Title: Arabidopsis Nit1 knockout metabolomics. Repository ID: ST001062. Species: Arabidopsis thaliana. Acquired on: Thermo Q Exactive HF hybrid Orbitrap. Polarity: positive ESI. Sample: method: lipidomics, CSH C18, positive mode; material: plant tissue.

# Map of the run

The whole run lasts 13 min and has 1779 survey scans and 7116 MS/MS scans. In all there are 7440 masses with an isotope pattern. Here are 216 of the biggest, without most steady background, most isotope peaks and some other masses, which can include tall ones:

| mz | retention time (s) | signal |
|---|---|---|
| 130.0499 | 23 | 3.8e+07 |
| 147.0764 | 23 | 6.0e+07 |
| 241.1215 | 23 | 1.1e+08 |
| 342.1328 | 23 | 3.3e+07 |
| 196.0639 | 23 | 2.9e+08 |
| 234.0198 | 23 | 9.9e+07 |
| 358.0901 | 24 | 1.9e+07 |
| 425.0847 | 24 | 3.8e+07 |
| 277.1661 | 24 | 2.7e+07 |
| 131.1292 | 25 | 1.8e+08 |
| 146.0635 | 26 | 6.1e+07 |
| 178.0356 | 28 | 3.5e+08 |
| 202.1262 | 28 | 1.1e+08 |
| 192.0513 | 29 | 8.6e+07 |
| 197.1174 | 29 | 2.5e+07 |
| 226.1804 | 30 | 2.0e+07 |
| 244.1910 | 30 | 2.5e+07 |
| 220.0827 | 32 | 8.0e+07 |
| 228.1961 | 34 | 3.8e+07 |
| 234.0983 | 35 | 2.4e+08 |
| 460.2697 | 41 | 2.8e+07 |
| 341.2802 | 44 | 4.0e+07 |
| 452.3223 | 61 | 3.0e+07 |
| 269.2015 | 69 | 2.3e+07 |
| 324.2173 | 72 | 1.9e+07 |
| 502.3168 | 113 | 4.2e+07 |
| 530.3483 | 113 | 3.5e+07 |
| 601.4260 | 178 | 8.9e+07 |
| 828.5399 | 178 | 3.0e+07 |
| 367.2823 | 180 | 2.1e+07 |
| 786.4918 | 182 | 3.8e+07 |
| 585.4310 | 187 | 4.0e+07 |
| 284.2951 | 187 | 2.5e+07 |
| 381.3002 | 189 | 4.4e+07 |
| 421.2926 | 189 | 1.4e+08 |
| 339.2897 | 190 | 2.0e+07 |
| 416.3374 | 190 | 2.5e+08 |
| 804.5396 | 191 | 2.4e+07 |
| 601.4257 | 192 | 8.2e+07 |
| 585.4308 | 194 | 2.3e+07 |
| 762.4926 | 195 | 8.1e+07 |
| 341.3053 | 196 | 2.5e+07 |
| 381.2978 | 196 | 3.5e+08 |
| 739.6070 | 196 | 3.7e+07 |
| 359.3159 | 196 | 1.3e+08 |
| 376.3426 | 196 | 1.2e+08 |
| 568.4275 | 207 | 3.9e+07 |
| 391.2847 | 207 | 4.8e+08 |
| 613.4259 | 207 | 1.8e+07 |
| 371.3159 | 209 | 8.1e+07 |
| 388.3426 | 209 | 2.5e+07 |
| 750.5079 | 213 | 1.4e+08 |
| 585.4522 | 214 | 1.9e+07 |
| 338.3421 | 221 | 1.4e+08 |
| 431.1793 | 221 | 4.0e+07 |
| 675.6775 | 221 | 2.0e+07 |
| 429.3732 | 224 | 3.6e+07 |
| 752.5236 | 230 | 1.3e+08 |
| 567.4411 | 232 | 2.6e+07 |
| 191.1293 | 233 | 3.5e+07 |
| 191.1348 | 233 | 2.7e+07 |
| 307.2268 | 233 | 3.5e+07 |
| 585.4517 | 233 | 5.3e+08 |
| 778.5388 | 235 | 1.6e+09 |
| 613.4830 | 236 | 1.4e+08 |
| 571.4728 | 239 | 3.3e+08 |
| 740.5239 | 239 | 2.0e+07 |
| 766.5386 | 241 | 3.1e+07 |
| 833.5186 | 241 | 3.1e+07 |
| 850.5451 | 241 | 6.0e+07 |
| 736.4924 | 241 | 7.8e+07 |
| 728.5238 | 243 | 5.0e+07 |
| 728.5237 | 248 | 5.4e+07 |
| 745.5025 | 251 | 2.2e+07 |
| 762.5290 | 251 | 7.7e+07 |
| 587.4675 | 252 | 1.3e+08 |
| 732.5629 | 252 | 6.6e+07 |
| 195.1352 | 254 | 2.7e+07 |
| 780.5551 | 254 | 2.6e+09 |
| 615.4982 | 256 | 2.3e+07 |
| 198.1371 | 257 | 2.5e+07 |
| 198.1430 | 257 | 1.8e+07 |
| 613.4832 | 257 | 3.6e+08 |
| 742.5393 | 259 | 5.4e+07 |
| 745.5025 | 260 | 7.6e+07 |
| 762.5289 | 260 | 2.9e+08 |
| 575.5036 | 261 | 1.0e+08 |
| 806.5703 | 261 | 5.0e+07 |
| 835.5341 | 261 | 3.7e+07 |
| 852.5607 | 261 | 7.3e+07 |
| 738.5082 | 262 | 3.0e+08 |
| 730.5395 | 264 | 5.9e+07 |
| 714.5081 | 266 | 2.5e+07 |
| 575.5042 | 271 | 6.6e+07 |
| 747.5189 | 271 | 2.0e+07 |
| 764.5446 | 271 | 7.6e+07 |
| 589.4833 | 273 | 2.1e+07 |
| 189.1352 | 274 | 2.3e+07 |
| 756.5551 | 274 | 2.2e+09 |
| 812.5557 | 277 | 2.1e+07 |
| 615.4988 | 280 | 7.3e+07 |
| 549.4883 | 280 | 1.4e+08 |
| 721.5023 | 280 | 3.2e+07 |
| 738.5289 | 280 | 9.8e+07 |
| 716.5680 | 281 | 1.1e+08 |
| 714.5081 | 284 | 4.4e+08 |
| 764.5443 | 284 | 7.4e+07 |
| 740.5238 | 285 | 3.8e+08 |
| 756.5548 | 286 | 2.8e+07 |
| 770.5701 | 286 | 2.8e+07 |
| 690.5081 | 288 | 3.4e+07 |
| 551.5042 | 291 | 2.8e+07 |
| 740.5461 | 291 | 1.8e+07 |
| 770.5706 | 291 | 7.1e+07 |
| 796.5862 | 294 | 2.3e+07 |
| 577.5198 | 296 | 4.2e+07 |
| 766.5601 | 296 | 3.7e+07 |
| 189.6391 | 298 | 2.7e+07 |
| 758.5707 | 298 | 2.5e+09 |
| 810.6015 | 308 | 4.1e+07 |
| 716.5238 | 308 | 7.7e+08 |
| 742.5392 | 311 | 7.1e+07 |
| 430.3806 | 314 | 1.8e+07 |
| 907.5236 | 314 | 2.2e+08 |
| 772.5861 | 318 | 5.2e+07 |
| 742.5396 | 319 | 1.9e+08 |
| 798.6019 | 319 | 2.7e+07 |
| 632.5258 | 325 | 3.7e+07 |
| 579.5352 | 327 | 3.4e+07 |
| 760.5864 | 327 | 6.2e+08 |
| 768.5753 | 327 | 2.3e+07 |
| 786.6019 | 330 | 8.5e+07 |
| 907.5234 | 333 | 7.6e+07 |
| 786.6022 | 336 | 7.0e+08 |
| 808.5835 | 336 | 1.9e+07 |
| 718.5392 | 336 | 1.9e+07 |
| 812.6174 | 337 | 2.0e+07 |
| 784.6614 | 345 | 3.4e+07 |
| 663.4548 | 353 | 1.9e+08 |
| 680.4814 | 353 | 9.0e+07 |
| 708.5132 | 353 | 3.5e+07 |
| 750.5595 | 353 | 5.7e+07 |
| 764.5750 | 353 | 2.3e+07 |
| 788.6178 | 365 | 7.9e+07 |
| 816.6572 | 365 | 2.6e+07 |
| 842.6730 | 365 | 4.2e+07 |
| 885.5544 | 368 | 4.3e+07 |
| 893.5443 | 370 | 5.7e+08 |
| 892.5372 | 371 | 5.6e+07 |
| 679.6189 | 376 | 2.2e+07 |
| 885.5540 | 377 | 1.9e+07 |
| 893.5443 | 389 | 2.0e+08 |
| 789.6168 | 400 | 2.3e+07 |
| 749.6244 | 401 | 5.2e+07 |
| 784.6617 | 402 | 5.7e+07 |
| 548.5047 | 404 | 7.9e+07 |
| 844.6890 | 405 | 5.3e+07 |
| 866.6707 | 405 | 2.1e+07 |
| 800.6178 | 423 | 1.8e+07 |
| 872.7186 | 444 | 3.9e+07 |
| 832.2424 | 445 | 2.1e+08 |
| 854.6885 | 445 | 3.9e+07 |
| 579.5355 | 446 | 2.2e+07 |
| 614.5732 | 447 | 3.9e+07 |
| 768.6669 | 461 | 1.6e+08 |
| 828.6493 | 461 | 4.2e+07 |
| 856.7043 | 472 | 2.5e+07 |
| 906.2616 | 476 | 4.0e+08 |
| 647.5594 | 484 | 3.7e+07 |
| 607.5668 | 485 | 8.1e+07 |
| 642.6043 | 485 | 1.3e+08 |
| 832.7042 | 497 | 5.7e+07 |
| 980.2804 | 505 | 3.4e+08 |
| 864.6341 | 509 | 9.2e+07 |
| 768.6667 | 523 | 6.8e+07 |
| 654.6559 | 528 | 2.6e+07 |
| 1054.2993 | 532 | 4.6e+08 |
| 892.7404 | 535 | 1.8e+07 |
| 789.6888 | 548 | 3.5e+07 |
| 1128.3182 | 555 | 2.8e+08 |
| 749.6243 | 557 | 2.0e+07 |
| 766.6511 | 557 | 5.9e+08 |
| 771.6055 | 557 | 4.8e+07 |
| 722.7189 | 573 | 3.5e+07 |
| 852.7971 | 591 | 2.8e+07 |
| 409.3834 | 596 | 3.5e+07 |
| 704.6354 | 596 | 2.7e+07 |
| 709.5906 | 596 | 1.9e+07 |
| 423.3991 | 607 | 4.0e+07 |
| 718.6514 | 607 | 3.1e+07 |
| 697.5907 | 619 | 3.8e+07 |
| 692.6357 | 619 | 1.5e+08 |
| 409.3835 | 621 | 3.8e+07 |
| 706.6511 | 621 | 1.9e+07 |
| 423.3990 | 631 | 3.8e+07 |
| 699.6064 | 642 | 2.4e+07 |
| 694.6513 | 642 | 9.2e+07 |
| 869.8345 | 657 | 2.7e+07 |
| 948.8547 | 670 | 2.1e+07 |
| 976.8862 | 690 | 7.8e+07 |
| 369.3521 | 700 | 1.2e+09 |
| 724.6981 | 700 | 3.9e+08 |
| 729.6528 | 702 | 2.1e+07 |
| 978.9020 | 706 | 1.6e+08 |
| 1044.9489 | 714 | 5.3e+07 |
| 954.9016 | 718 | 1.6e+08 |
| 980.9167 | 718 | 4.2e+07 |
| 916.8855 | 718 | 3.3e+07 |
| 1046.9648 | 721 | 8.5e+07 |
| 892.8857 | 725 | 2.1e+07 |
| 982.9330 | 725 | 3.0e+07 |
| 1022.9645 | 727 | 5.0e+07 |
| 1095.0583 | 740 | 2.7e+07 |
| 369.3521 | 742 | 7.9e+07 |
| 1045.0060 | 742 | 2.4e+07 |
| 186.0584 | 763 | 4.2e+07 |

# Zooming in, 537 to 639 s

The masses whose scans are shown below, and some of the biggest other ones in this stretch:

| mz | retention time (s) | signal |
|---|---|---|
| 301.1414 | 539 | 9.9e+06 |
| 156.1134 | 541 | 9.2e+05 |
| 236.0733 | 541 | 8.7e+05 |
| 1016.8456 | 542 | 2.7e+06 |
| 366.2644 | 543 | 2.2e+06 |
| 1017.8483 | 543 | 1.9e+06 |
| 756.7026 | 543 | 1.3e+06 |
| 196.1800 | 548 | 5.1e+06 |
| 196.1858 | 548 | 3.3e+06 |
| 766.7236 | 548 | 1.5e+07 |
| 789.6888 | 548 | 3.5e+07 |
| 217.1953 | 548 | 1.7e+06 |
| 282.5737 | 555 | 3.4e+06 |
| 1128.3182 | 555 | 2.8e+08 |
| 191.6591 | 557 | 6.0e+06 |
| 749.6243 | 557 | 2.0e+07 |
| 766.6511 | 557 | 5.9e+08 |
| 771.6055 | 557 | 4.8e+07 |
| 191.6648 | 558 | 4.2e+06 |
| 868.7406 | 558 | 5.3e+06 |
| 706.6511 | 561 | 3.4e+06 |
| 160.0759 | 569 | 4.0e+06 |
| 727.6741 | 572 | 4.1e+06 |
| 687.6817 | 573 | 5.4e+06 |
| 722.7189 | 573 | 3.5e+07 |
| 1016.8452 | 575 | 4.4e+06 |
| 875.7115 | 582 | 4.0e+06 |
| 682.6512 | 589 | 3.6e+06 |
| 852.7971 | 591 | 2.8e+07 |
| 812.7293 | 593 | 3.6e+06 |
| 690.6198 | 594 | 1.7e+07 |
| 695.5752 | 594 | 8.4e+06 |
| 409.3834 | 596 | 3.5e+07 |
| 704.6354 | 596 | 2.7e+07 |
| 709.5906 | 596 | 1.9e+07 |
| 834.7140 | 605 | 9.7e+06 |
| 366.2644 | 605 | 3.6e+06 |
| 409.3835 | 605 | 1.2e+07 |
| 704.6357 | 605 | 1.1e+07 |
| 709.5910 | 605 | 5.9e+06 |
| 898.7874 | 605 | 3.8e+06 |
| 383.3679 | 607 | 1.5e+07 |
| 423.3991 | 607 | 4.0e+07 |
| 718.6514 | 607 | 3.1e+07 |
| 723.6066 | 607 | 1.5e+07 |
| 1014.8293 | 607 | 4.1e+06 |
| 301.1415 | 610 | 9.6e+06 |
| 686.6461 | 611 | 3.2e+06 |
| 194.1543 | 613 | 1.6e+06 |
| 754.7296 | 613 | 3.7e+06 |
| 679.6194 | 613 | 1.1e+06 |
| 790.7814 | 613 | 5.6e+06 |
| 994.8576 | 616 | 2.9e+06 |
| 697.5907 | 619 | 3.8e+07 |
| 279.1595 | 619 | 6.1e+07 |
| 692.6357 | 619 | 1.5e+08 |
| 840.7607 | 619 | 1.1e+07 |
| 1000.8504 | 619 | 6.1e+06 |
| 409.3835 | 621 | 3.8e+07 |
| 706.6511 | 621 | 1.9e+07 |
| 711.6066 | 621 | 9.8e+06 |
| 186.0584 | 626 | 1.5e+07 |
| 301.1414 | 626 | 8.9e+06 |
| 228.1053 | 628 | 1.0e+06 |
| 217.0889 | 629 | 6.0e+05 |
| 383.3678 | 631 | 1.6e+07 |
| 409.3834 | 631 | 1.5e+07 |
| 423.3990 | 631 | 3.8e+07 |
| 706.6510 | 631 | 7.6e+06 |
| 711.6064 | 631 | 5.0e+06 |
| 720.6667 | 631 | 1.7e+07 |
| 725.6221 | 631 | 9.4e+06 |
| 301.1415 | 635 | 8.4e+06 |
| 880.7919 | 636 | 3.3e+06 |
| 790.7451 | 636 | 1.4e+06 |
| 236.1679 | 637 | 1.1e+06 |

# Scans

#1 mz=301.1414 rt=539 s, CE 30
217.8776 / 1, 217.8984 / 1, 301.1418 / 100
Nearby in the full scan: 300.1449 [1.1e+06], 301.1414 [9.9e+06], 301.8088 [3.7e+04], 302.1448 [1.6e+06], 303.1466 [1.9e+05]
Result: Best ion formula, uncertain: C16H22NaO4+. This scan alone may not settle the call.

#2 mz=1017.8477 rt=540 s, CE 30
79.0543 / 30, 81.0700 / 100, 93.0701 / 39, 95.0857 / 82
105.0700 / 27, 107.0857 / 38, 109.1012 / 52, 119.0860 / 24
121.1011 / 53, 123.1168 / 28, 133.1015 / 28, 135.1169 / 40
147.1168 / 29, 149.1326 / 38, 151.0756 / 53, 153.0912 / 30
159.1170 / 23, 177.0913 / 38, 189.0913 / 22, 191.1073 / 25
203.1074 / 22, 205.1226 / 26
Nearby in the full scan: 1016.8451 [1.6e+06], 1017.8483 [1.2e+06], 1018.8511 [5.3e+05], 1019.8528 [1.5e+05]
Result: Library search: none. Formula: undetermined. Low-mass fragments fit 159.1170 C12H15+, 153.0912 C9H13O2+, 151.0756 C9H11O2+, 149.1326 C11H17+, 147.1168 C11H15+, 135.1169 C10H15+, 133.1015 C10H13+, 123.1168 C9H15+, 119.0860 C9H11+, 109.1012 C8H13+, 107.0857 C8H11+, 105.0700 C8H9+, 95.0857 C7H11+, 93.0701 C7H9+, 81.0700 C6H9+, 79.0543 C6H7+.

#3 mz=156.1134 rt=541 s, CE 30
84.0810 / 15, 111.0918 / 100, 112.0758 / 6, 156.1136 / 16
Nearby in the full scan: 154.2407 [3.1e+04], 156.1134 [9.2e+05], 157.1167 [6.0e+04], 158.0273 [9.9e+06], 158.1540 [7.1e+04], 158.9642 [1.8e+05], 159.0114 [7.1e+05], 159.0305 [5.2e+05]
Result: Likely formula C7H13N3O ([M+H]+, ion C7H14N3O+). Class: Carboxylic acids and derivatives.
Annotated peaks: m/z 156.1136 C7H14N3O+ precursor | m/z 112.0758 C6H10NO+ (loss of CH4N2) | m/z 111.0918 C6H11N2+ (loss of CH3NO) | m/z 84.0810 C5H10N+ (loss of C2H4N2O)

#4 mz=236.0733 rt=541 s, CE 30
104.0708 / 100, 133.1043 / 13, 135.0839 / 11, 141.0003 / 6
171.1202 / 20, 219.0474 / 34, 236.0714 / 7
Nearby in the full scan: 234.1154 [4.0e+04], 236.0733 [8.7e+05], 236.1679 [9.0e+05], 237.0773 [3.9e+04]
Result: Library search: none. Formula: undetermined. Neutral losses: NH3 to 219.0474. Low-mass fragments fit 104.0708 C4H10NO2+. The spectrum may be mixed.

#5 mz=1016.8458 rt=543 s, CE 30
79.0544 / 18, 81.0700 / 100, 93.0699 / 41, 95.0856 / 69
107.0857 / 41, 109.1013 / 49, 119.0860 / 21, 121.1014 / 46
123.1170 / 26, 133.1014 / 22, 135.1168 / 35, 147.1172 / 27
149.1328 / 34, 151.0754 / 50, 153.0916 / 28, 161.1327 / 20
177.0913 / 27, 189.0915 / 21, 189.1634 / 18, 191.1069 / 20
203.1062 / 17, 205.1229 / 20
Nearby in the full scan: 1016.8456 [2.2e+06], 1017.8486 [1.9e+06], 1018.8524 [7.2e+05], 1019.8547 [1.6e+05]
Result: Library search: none. Formula: undetermined. Low-mass fragments fit 161.1327 C12H17+, 153.0916 C9H13O2+, 151.0754 C9H11O2+, 149.1328 C11H17+, 147.1172 C11H15+, 135.1168 C10H15+, 133.1014 C10H13+, 123.1170 C9H15+, 119.0860 C9H11+, 109.1013 C8H13+, 107.0857 C8H11+, 95.0856 C7H11+, 93.0699 C7H9+, 81.0700 C6H9+, 79.0544 C6H7+.

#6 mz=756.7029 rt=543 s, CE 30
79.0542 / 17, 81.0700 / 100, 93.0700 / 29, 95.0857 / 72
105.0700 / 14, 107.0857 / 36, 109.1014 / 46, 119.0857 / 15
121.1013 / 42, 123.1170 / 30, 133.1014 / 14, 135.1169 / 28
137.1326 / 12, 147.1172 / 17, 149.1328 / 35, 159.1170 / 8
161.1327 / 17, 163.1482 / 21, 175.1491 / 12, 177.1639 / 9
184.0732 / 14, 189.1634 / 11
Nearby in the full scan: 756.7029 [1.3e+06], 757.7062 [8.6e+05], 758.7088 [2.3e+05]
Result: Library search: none. Tentative formulas, best first: C53H90NO+ 0.73. The first would be C53H86O as [M+NH4]+. Assuming C53H90NO+: assigned ions: 189.1634 C14H21+, 177.1639 C13H21+, 175.1491 C13H19+, 163.1482 C12H19+, 161.1327 C12H17+, 159.1170 C12H15+, 149.1328 C11H17+, 147.1172 C11H15+, 137.1326 C10H17+, 135.1169 C10H15+, 133.1014 C10H13+, 123.1170 C9H15+, 119.0857 C9H11+, 109.1014 C8H13+, 107.0857 C8H11+, 105.0700 C8H9+, 95.0857 C7H11+, 93.0700 C7H9+, 81.0700 C6H9+, 79.0542 C6H7+.

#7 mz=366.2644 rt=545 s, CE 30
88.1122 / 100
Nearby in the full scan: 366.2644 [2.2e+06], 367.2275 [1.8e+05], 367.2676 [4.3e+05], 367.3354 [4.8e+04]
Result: Best ion formula, uncertain: C21H36NO4+.
Candidates for C21H32O4 [M+NH4]+, with the chance of each: 0.10 CC(=O)C1(O)CCC2C3CCC4CC(O)CCC4(C)C3C(=O)CC21C | 0.90 other
Annotated peaks: m/z 88.1122 C5H14N+

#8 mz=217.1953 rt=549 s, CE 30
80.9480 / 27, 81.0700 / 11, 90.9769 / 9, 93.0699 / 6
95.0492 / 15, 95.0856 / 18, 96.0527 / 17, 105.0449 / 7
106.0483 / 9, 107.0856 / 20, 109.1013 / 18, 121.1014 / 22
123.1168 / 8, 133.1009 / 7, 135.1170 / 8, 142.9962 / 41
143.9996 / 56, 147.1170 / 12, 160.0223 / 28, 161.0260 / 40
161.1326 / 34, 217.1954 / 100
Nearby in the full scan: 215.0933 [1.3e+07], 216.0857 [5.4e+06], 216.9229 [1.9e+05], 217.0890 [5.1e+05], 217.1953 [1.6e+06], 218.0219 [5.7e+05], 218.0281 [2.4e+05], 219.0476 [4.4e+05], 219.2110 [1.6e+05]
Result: The ion is C16H25+.

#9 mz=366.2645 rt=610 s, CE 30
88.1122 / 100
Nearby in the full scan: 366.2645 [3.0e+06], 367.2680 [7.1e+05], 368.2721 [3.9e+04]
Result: Best ion formula, uncertain: C21H36NO4+.
Annotated peaks: m/z 88.1122 C5H14N+

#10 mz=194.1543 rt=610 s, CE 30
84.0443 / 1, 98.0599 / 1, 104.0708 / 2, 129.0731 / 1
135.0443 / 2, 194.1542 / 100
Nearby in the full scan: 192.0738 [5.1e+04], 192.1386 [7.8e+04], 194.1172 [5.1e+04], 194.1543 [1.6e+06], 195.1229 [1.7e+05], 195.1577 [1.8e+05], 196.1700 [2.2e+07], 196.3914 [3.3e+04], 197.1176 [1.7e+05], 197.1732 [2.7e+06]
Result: Best ion formula, uncertain: C12H20NO+. The call may need more than this one scan.

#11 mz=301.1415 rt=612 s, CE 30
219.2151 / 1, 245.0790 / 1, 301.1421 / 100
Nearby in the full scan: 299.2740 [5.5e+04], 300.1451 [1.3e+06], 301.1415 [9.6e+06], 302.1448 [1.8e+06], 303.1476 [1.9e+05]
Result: Best ion formula, uncertain: C16H22NaO4+.

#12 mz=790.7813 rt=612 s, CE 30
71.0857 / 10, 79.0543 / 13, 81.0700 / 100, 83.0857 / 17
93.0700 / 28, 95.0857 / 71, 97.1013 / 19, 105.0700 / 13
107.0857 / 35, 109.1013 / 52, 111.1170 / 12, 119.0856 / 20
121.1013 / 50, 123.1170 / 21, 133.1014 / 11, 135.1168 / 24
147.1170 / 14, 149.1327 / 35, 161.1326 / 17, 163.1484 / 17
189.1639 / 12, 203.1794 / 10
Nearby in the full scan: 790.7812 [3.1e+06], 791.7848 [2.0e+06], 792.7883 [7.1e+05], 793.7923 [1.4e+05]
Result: Best ion formula, uncertain: C55H100NO+.
Annotated peaks: m/z 203.1794 C15H23+ | m/z 189.1639 C14H21+ | m/z 163.1484 C12H19+ | m/z 161.1326 C12H17+ | m/z 149.1327 C11H17+ | m/z 147.1170 C11H15+ | m/z 135.1168 C10H15+ | m/z 133.1014 C10H13+ | m/z 123.1170 C9H15+ | m/z 119.0856 C9H11+ | m/z 111.1170 C8H15+ | m/z 109.1013 C8H13+ | m/z 107.0857 C8H11+ | m/z 105.0700 C8H9+ | m/z 97.1013 C7H13+ | m/z 95.0857 C7H11+ | m/z 93.0700 C7H9+ | m/z 83.0857 C6H11+ | m/z 81.0700 C6H9+ | m/z 79.0543 C6H7+ | m/z 71.0857 C5H11+

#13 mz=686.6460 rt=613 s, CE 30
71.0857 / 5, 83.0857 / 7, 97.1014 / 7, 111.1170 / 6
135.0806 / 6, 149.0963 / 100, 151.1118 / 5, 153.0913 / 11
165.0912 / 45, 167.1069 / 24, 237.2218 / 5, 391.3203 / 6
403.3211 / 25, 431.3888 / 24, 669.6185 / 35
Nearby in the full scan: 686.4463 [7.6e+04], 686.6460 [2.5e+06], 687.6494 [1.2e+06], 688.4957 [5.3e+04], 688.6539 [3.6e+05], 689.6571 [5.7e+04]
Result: Tentatively CCCCCCCCCCCCCCCC(=O)Oc1c(C)c(C)c2c(c1C)CCC(C)(CCCC(C)CCCC(C)CCCC(C)C)O2 or a related isomer (C45H80O3, [M+NH4]+). Class: Prenol lipids.
Annotated peaks: m/z 669.6185 C45H81O3+ (loss of NH3) | m/z 431.3888 C29H51O2+ | m/z 403.3211 C26H43O3+ | m/z 391.3203 C25H43O3+ | m/z 237.2218 C16H29O+ | m/z 167.1069 C10H15O2+ | m/z 165.0912 C10H13O2+ | m/z 153.0913 C9H13O2+ | m/z 151.1118 C10H15O+ | m/z 149.0963 C10H13O+ | m/z 135.0806 C9H11O+ | m/z 111.1170 C8H15+ | m/z 97.1014 C7H13+ | m/z 83.0857 C6H11+ | m/z 71.0857 C5H11+

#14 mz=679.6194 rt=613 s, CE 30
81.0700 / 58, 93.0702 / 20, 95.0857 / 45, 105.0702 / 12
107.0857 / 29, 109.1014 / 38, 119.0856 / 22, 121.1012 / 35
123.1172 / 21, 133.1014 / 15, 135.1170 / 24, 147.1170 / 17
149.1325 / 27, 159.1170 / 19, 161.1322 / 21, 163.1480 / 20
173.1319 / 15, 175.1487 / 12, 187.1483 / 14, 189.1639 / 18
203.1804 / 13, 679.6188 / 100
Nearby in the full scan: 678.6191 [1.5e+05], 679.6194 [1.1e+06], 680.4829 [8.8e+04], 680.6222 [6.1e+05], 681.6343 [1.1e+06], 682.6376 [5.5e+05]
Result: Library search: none. Tentative formulas, best first: C50H79+ 0.39. Low-mass fragments fit 163.1480 C12H19+, 161.1322 C12H17+, 159.1170 C12H15+, 149.1325 C11H17+, 147.1170 C11H15+, 135.1170 C10H15+, 133.1014 C10H13+, 123.1172 C9H15+, 119.0856 C9H11+, 109.1014 C8H13+, 107.0857 C8H11+, 105.0702 C8H9+, 95.0857 C7H11+, 93.0702 C7H9+, 81.0700 C6H9+.

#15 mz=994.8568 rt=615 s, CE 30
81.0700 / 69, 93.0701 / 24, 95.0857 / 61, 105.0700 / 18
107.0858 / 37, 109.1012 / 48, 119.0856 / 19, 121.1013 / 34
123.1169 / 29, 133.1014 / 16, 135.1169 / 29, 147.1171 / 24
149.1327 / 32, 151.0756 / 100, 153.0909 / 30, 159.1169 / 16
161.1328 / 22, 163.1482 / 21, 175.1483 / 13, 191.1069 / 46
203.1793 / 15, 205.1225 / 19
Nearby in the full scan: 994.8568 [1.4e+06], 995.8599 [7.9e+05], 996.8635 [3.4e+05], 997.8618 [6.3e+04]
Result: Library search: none. Formula: undetermined. Low-mass fragments fit 163.1482 C12H19+, 161.1328 C12H17+, 159.1169 C12H15+, 151.0756 C9H11O2+, 149.1327 C11H17+, 147.1171 C11H15+, 135.1169 C10H15+, 133.1014 C10H13+, 123.1169 C9H15+, 119.0856 C9H11+, 109.1012 C8H13+, 107.0858 C8H11+, 105.0700 C8H9+, 95.0857 C7H11+, 93.0701 C7H9+, 81.0700 C6H9+.

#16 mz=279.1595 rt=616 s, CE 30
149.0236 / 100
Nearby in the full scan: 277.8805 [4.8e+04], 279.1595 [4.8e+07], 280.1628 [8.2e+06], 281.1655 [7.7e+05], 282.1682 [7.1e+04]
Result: Tentatively Dibutyl phthalate, CCCCOC(=O)c1ccccc1C(=O)OCCCC or a related isomer (C16H22O4, [M+H]+). Class: Benzene and substituted derivatives.
Candidates for C16H22O4 [M+H]+, with the chance of each: 0.47 Dibutyl phthalate, CCCCOC(=O)c1ccccc1C(=O)OCCCC | 0.07 Diisobutyl phthalate, CC(C)COC(=O)c1ccccc1C(=O)OCC(C)C | 0.05 Octyl hydrogen phthalate, CCCCCCCCOC(=O)c1ccccc1C(=O)O | 0.41 other
Annotated peaks: m/z 149.0236 C8H5O3+

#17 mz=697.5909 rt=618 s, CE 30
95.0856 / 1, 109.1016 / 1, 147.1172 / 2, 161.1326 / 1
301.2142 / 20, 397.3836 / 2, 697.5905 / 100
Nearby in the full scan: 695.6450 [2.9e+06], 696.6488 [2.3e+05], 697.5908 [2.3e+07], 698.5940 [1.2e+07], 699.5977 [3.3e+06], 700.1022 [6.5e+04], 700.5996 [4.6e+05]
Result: Likely formula C47H78O2 ([M+Na]+, ion C47H78NaO2+). Class: Steroids and steroid derivatives.
Annotated peaks: m/z 697.5905 C47H78NaO2+ precursor | m/z 397.3836 C29H49+ | m/z 301.2142 C18H30NaO2+ | m/z 161.1326 C12H17+ | m/z 147.1172 C11H15+ | m/z 109.1016 C8H13+ | m/z 95.0856 C7H11+

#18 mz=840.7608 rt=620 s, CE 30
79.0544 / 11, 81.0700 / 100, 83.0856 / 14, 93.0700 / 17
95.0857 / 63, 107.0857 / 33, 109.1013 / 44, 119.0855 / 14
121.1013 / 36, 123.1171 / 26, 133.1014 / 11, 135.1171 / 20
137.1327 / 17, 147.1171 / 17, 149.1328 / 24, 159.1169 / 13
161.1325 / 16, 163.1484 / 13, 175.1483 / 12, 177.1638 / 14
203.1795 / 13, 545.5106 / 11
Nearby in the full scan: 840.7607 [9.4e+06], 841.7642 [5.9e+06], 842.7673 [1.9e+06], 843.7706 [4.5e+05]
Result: Likely formula C58H94O2 ([M+NH4]+, ion C58H98NO2+).
Annotated peaks: m/z 203.1795 C15H23+ | m/z 177.1638 C13H21+ | m/z 175.1483 C13H19+ | m/z 163.1484 C12H19+ | m/z 161.1325 C12H17+ | m/z 159.1169 C12H15+ | m/z 149.1328 C11H17+ | m/z 147.1171 C11H15+ | m/z 137.1327 C10H17+ | m/z 135.1171 C10H15+ | m/z 133.1014 C10H13+ | m/z 123.1171 C9H15+ | m/z 119.0855 C9H11+ | m/z 109.1013 C8H13+ | m/z 107.0857 C8H11+ | m/z 95.0857 C7H11+ | m/z 93.0700 C7H9+ | m/z 83.0856 C6H11+ | m/z 81.0700 C6H9+ | m/z 79.0544 C6H7+

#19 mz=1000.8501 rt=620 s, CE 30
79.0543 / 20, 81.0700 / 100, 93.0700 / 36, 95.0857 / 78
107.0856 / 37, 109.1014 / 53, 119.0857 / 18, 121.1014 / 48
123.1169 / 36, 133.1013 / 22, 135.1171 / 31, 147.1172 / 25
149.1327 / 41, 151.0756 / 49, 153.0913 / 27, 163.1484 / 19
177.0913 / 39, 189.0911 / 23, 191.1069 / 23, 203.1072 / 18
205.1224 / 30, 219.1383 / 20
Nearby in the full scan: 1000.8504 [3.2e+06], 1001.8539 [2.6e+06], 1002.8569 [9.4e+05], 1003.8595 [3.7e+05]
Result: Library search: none. Formula: undetermined. Low-mass fragments fit 163.1484 C12H19+, 153.0913 C9H13O2+, 151.0756 C9H11O2+, 149.1327 C11H17+, 147.1172 C11H15+, 135.1171 C10H15+, 133.1013 C10H13+, 123.1169 C9H15+, 119.0857 C9H11+, 109.1014 C8H13+, 107.0856 C8H11+, 95.0857 C7H11+, 93.0700 C7H9+, 81.0700 C6H9+, 79.0543 C6H7+.

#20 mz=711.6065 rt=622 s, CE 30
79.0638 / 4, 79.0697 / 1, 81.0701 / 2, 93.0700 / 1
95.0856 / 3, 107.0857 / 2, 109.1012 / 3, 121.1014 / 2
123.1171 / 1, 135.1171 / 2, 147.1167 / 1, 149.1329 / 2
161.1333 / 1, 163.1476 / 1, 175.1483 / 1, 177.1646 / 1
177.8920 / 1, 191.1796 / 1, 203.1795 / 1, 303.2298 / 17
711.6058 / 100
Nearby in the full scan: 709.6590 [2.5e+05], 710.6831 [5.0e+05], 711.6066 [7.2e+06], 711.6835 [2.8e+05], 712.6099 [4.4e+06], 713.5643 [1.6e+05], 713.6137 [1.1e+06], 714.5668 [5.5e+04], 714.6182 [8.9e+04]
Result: Likely formula C48H80O2 ([M+Na]+, ion C48H80NaO2+). Class: Steroids and steroid derivatives. This ion alone may not settle the call.
Annotated peaks: m/z 711.6058 C48H80NaO2+ precursor | m/z 303.2298 C18H32NaO2+ | m/z 203.1795 C15H23+ | m/z 191.1796 C14H23+ | m/z 177.1646 C13H21+ | m/z 175.1483 C13H19+ | m/z 163.1476 C12H19+ | m/z 161.1333 C12H17+ | m/z 149.1329 C11H17+ | m/z 147.1167 C11H15+ | m/z 135.1171 C10H15+ | m/z 123.1171 C9H15+ | m/z 109.1012 C8H13+ | m/z 107.0857 C8H11+ | m/z 95.0856 C7H11+ | m/z 93.0700 C7H9+ | m/z 81.0701 C6H9+

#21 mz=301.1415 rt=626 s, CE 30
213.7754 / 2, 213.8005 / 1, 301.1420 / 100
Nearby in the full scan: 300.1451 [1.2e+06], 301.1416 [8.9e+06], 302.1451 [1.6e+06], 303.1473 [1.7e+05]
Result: The ion is C16H22NaO4+. This scan alone may not settle the call.

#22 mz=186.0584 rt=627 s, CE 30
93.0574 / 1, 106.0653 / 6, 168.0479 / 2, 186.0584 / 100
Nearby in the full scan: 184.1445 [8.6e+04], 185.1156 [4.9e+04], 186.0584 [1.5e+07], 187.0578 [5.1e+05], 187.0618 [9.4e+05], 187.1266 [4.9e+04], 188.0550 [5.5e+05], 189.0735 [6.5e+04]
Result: Best ion formula, uncertain: C8H12NO2S+. The call may need more than this one scan.
Annotated peaks: m/z 186.0584 C8H12NO2S+ precursor | m/z 168.0479 C8H10NOS+ (loss of H2O) | m/z 106.0653 C7H8N+ (loss of CH4O2S) | m/z 93.0574 C6H7N+•

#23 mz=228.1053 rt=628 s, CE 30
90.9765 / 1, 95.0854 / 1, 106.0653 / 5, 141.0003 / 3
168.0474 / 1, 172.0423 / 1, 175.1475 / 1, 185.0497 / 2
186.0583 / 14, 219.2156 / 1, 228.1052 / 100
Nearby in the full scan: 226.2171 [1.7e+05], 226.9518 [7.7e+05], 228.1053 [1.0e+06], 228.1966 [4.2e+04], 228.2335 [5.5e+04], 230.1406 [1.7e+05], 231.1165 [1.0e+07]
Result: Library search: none. Tentative formulas, best first: C11H18NO2S+ 0.69. The first would be C11H17NO2S as [M+H]+. Assuming C11H18NO2S+: fragment formulas: 186.0583 C8H12NO2S+, 172.0423 C7H10NO2S+, 168.0474 C8H10NOS+, 141.0003 C6H5O2S+, 106.0653 C7H8N+, 95.0854 C7H11+. Neutral losses: C3H6 to 186.0583.

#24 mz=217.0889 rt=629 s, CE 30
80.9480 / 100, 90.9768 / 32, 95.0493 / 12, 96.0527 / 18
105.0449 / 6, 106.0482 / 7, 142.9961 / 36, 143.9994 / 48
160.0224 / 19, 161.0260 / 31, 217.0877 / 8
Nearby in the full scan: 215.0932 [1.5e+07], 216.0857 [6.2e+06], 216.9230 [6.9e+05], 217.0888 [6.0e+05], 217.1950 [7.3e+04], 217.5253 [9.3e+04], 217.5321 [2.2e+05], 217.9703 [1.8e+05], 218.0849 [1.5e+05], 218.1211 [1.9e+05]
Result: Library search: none. Formula: undetermined. Neutral losses: C4H8 to 161.0260. Low-mass fragments fit 95.0493 C6H7O+. The spectrum may be mixed.

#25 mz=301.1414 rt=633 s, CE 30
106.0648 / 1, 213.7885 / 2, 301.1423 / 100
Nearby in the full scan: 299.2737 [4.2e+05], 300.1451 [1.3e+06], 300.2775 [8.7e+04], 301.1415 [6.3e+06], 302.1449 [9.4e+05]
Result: The ion is C16H22NaO4+. This scan alone may not settle the call.

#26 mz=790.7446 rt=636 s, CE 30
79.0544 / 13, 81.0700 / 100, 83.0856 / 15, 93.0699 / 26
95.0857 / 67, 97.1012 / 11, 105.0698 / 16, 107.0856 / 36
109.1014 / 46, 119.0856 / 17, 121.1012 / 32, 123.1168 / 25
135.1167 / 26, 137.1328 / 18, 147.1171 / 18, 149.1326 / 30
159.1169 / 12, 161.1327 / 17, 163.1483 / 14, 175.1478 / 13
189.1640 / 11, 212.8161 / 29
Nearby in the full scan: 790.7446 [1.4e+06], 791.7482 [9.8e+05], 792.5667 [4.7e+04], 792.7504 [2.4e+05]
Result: Best ion formula, uncertain: C54H96NO2+.
Annotated peaks: m/z 189.1640 C14H21+ | m/z 175.1478 C13H19+ | m/z 163.1483 C12H19+ | m/z 161.1327 C12H17+ | m/z 159.1169 C12H15+ | m/z 149.1326 C11H17+ | m/z 147.1171 C11H15+ | m/z 137.1328 C10H17+ | m/z 135.1167 C10H15+ | m/z 123.1168 C9H15+ | m/z 119.0856 C9H11+ | m/z 109.1014 C8H13+ | m/z 107.0856 C8H11+ | m/z 105.0698 C8H9+ | m/z 97.1012 C7H13+ | m/z 95.0857 C7H11+ | m/z 93.0699 C7H9+ | m/z 83.0856 C6H11+ | m/z 81.0700 C6H9+ | m/z 79.0544 C6H7+

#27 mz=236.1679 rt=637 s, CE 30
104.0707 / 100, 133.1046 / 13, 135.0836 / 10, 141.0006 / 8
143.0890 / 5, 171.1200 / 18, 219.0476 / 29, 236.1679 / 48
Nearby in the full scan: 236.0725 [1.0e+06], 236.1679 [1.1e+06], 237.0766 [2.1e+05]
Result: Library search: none. Tentative formulas, best first: C11H26NO2S+ 0.74. The first would be C11H25NO2S as [M+H]+. Assuming C11H26NO2S+: peaks explained: 171.1200 C10H19S+, 143.0890 C8H15S+, 135.0836 C6H15OS+, 133.1046 C7H17S+, 104.0707 C4H10NO2+.

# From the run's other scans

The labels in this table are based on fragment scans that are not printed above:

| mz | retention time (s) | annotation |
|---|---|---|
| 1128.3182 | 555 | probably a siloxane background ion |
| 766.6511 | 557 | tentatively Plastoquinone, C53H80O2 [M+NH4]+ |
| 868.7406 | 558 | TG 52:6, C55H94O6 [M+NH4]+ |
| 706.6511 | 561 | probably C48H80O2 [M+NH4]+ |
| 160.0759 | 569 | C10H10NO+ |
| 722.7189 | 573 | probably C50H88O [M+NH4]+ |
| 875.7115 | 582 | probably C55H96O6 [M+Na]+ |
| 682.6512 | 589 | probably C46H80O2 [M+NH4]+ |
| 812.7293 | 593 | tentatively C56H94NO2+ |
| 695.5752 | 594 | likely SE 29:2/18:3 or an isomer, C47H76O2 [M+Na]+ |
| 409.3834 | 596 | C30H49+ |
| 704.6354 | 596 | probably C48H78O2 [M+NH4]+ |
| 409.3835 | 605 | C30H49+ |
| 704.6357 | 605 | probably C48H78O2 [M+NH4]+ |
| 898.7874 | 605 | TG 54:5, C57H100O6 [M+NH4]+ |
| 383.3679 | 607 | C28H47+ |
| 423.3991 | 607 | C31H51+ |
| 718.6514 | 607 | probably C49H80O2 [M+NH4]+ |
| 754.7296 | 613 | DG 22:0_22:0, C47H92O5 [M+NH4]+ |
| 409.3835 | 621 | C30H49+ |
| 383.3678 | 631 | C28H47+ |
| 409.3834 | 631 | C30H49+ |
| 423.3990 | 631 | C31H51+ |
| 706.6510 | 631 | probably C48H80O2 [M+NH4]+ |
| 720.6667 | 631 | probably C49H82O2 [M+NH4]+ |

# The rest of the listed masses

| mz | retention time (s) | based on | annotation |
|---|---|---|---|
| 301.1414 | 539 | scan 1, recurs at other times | tentatively C16H22NaO4+ (perhaps background, or a peak's tail) |
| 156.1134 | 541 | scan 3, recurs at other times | probably C7H13N3O [M+H]+ (perhaps background, or a peak's tail) |
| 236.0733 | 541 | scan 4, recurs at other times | unassigned (perhaps background, or a peak's tail) |
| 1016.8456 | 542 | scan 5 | unassigned |
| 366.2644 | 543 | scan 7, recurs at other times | tentatively C21H36NO4+ (perhaps background, or a peak's tail) |
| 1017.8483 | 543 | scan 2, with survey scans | probably an isotope peak of 1016.8456 |
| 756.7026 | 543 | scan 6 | unassigned |
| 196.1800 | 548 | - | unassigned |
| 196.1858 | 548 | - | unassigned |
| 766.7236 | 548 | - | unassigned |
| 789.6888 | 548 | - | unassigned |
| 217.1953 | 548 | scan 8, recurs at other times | probably C16H25+ (perhaps background, or a peak's tail) |
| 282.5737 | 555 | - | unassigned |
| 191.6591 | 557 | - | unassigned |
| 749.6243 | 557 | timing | probably [M+H]+ of the molecule that gives 766.6511 (tentatively Plastoquinone) |
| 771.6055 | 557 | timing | probably [M+Na]+ of the molecule that gives 766.6511 (tentatively Plastoquinone) |
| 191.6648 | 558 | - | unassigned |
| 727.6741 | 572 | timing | probably [M+Na]+ of the molecule that gives 722.7189 (C50H88O) |
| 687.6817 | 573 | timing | probably [M+H-H2O]+ of the molecule that gives 722.7189 (C50H88O) |
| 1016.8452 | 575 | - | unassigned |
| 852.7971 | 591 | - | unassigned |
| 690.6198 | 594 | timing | probably [M+NH4]+ of the molecule that gives 695.5752 (likely SE 29:2/18:3 or an isomer) |
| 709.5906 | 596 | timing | probably [M+Na]+ of the molecule that gives 704.6354 (C48H78O2) |
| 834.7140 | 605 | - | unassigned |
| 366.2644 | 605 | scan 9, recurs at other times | tentatively C21H36NO4+ (perhaps background, or a peak's tail) |
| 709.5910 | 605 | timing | probably [M+Na]+ of the molecule that gives 704.6357 (C48H78O2) |
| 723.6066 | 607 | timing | probably [M+Na]+ of the molecule that gives 718.6514 (C49H80O2) |
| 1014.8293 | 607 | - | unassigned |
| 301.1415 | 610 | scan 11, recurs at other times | tentatively C16H22NaO4+ (perhaps background, or a peak's tail) |
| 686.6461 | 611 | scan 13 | tentatively CCCCCCCCCCCCCCCC(=O)Oc1c(C)c(C)c2c(c1C)CCC(C)(CCCC(C)CCCC(C)CCCC(C)C)O2 or an isomer, C45H80O3 [M+NH4]+ |
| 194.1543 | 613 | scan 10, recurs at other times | tentatively C12H20NO+ (perhaps background, or a peak's tail) |
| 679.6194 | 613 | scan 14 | unassigned |
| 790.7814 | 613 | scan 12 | tentatively C55H100NO+ |
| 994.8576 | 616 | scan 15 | unassigned |
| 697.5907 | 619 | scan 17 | probably C47H78O2 [M+Na]+ |
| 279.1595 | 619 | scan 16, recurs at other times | tentatively Dibutyl phthalate or an isomer, C16H22O4 [M+H]+, usually a lab contaminant (perhaps background, or a peak's tail) |
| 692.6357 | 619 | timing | probably [M+NH4]+ of the molecule that gives 697.5907 (C47H78O2) |
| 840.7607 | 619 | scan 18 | probably C58H94O2 [M+NH4]+ |
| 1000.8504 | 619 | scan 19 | unassigned |
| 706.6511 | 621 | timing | probably [M+NH4]+ of the molecule that gives 711.6066 (C48H80O2) |
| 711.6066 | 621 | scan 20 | probably C48H80O2 [M+Na]+ |
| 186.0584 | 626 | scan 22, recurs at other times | tentatively C8H12NO2S+ (perhaps background, or a peak's tail) |
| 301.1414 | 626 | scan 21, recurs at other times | probably C16H22NaO4+ (perhaps background, or a peak's tail) |
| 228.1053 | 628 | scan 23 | unassigned |
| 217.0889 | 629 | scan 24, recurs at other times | unassigned (perhaps background, or a peak's tail) |
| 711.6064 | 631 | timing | probably [M+Na]+ of the molecule that gives 706.6510 (C48H80O2) |
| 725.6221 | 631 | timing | probably [M+Na]+ of the molecule that gives 720.6667 (C49H82O2) |
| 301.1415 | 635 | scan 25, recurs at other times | probably C16H22NaO4+ (perhaps background, or a peak's tail) |
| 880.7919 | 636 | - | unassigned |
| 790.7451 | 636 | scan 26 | tentatively C54H96NO2+ |
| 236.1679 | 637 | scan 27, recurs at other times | unassigned (perhaps background, or a peak's tail) |

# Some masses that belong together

- At 557 s, 3 masses probably come from one molecule, tentatively Plastoquinone (C53H80O2): 766.6511 [M+NH4]+, 749.6243 [M+H]+ and 771.6055 [M+Na]+.
- At 573 s, 3 masses probably come from one molecule, C50H88O: 722.7189 [M+NH4]+, 727.6741 [M+Na]+ and 687.6817 [M+H-H2O]+.
- At 594 s, 2 masses probably come from one molecule, likely SE 29:2/18:3 or an isomer (C47H76O2): 695.5752 [M+Na]+ and 690.6198 [M+NH4]+.
- At 596 s, 2 masses probably come from one molecule, C48H78O2: 704.6354 [M+NH4]+ and 709.5906 [M+Na]+.
- At 605 s, 2 masses probably come from one molecule, C48H78O2: 704.6357 [M+NH4]+ and 709.5910 [M+Na]+.
- At 607 s, 2 masses probably come from one molecule, C49H80O2: 718.6514 [M+NH4]+ and 723.6066 [M+Na]+.
- At 619 s, 2 masses probably come from one molecule, C47H78O2: 697.5907 [M+Na]+ and 692.6357 [M+NH4]+.
- At 621 s, 2 masses probably come from one molecule, C48H80O2: 711.6066 [M+Na]+ and 706.6511 [M+NH4]+.
- At 631 s, 2 masses probably come from one molecule, C49H82O2: 720.6667 [M+NH4]+ and 725.6221 [M+Na]+.
- At 631 s, 2 masses probably come from one molecule, C48H80O2: 706.6510 [M+NH4]+ and 711.6064 [M+Na]+.